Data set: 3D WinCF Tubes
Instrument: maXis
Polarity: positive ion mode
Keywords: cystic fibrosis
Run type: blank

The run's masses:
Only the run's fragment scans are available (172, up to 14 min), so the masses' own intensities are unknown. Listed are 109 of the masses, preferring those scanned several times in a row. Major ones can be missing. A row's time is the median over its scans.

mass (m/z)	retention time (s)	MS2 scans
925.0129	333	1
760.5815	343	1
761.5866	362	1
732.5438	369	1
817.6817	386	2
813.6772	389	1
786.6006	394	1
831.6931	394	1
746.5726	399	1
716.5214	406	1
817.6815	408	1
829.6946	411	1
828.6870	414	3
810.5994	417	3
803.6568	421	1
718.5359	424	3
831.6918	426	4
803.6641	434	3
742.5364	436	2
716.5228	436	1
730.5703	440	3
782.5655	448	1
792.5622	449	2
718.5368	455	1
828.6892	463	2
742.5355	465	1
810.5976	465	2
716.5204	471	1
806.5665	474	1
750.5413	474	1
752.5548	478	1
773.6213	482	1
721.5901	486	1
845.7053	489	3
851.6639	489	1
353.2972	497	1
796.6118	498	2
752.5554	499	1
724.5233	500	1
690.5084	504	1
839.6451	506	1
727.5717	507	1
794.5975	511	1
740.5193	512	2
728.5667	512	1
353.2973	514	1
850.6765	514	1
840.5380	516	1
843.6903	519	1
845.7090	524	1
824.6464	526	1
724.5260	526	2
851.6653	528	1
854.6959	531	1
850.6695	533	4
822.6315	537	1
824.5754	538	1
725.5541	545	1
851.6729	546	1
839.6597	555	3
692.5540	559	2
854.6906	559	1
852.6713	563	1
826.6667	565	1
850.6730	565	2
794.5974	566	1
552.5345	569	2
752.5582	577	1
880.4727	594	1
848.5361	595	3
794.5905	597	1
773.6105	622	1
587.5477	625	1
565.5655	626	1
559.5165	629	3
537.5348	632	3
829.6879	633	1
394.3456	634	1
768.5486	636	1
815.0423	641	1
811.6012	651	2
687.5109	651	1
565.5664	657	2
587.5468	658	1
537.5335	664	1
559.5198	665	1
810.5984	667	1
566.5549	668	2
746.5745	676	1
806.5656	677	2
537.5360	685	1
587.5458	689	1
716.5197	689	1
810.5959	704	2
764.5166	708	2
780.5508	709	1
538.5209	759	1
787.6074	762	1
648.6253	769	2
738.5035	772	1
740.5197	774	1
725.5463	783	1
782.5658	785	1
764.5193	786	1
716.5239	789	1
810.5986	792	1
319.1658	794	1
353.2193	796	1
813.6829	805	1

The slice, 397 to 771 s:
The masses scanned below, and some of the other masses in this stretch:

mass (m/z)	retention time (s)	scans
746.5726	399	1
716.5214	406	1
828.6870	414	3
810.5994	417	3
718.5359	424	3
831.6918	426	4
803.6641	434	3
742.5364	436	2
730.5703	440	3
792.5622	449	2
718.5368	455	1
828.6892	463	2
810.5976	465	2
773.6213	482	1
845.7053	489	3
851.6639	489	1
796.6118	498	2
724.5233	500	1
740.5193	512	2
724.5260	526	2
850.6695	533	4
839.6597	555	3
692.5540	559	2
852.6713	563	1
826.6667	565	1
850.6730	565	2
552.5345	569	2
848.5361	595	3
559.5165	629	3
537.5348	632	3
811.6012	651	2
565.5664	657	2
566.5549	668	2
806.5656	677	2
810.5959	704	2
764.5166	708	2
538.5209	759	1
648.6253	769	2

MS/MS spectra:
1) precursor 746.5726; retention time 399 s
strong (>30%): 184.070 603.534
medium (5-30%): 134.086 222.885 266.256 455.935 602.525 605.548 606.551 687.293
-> Ion formula probably C41H81NO8P+.

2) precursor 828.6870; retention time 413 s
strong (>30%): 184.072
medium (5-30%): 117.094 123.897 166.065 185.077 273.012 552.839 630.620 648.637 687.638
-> Lipid: PC O-40:2 (C48H94NO7P, [M+H]+).
Peak formulas, by exact mass:
- 166.065 = C12H8N+
- 648.637 = C46H82N+
- 687.638 = C42H88O4P+

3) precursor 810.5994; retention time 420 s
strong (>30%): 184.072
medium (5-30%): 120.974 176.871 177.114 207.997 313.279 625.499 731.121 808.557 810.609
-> Lipid: PC 38:4 (C46H84NO8P, [M+H]+).

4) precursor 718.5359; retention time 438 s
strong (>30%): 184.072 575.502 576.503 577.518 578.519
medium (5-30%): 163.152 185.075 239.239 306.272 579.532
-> Ion formula C39H77NO8P+; adduct and structure open. Class: Glycerophospholipids.
Peak formulas, by exact mass:
- 575.502 = C37H67O4+
- 577.518 = C37H69O4+
- 579.532 = C37H71O4+

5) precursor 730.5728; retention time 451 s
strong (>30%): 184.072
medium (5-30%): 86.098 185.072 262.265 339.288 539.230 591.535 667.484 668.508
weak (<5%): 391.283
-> Ion formula C41H81NO7P+; adduct and structure open. Class: Glycerophospholipids.
Peak formulas, by exact mass:
- 339.288 = C21H39O3+
- 391.283 = C24H39O4+
- 591.535 = C38H71O4+

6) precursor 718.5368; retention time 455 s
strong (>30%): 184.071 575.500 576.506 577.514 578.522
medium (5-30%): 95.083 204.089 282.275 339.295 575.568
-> Ion formula C39H77NO8P+; adduct and structure open. Class: Glycerophospholipids.
Peak formulas, by exact mass:
- 575.500 = C37H67O4+
- 576.506 = C33H71NO4P+
- 577.514 = C37H69O4+
- 578.522 = C33H73NO4P+

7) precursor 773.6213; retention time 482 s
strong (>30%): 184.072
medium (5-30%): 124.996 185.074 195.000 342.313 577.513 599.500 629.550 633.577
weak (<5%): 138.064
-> Ion formula probably C44H87NO7P+. The selected precursor is its M+1 isotope peak.

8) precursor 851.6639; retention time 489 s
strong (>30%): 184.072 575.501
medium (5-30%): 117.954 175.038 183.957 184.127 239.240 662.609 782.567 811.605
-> Ion formula probably C47H93N2NaO7P+. Another ion of the same compound would help confirm this.

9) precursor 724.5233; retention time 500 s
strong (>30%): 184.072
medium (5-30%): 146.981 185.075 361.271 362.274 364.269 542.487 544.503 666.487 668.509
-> Ion formula probably C41H75NO7P+.
Peak formulas, by exact mass:
- 361.271 = C23H37O3+
- 666.487 = C38H69NO6P+ loss of C3H6O

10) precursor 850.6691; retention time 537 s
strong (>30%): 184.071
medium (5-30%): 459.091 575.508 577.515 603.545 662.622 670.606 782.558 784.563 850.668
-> Lipid: PC O-42:5 (C50H92NO7P, [M+H]+).
Peak formulas, by exact mass:
- 577.515 = C37H69O4+
- 603.545 = C36H76O4P+
- 850.668 = C50H93NO7P+ precursor

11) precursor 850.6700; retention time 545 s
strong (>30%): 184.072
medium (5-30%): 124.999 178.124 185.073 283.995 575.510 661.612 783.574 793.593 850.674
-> [M+H]+ of PC O-42:5, C50H92NO7P (rule-based lipid annotation).
Peak formulas, by exact mass:
- 124.999 = C2H6O4P+
- 661.612 = C43H81O4+
- 850.674 = C50H93NO7P+ precursor

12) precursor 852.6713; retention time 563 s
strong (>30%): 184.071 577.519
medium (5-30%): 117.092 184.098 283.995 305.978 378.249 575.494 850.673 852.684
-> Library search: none. No formula scored well. Low-mass fragments fit 117.092 C6H13O2+.

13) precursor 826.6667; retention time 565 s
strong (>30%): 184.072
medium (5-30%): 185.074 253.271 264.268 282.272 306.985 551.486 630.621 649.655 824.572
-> Probably PC O-40:3, C48H92NO7P, as [M+H]+.
Peak formulas, by exact mass:
- 264.268 = C18H34N+

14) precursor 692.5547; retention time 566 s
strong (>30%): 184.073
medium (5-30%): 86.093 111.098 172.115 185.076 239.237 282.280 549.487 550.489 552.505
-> Lipid: PC O-30:0 (C38H78NO7P, [M+H]+).
Peak formulas, by exact mass:
- 239.237 = C16H31O+
- 282.280 = C18H36NO+
- 549.487 = C35H65O4+

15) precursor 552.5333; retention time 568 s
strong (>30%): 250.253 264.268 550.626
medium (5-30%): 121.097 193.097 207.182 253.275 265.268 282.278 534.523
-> [M+H]+ of Cer 35:1;O2, C35H69NO3 (rule-based lipid annotation).
Peak formulas, by exact mass:
- 250.253 = C17H32N+
- 264.268 = C18H34N+
- 282.278 = C18H36NO+
- 534.523 = C35H68NO2+ loss of H2O

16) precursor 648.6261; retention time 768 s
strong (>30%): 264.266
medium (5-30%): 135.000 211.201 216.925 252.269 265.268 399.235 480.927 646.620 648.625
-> ceramide; Cer 18:1;O2/24:1; C42H81NO3; [M+H]+.
Peak formulas, by exact mass:
- 252.269 = C17H34N+
- 264.266 = C18H34N+
- 648.625 = C42H82NO3+ precursor

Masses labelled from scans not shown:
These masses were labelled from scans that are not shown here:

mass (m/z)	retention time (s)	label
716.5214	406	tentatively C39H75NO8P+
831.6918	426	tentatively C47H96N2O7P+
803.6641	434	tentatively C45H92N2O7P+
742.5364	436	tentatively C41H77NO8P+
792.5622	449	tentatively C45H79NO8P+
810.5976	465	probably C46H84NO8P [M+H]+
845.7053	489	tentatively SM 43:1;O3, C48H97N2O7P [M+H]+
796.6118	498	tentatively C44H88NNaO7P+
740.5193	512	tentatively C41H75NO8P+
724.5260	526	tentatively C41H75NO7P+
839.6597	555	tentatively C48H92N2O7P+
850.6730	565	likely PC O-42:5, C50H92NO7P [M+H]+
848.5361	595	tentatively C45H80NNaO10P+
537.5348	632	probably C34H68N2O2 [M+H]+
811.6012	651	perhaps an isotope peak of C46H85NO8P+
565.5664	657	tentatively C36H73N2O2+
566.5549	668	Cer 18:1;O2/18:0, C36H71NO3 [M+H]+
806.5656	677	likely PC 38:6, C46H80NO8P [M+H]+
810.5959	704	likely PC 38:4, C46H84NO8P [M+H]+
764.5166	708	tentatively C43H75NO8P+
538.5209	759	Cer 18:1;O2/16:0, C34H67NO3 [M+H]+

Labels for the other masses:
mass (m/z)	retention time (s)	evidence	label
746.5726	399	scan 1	tentatively C41H81NO8P+
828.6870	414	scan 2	PC O-40:2, C48H94NO7P [M+H]+
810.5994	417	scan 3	PC 38:4, C46H84NO8P [M+H]+
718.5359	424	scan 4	C39H77NO8P+
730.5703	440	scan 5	C41H81NO7P+
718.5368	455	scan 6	C39H77NO8P+
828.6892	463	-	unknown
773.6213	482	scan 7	perhaps an isotope peak of C44H87NO7P+
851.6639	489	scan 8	tentatively C47H93N2NaO7P+
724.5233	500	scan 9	tentatively C41H75NO7P+
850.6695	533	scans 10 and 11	PC O-42:5, C50H92NO7P [M+H]+
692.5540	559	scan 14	PC O-30:0, C38H78NO7P [M+H]+
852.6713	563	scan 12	unknown
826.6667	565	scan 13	likely PC O-40:3, C48H92NO7P [M+H]+
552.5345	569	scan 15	Cer 35:1;O2, C35H69NO3 [M+H]+
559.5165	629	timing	probably [M+Na]+ of the molecule that gives 537.5348 (C34H68N2O2)
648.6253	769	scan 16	Cer 18:1;O2/24:1, C42H81NO3 [M+H]+

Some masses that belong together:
- At 632 s, 2 masses probably come from one molecule, C34H68N2O2: 537.5348 [M+H]+ and 559.5165 [M+Na]+.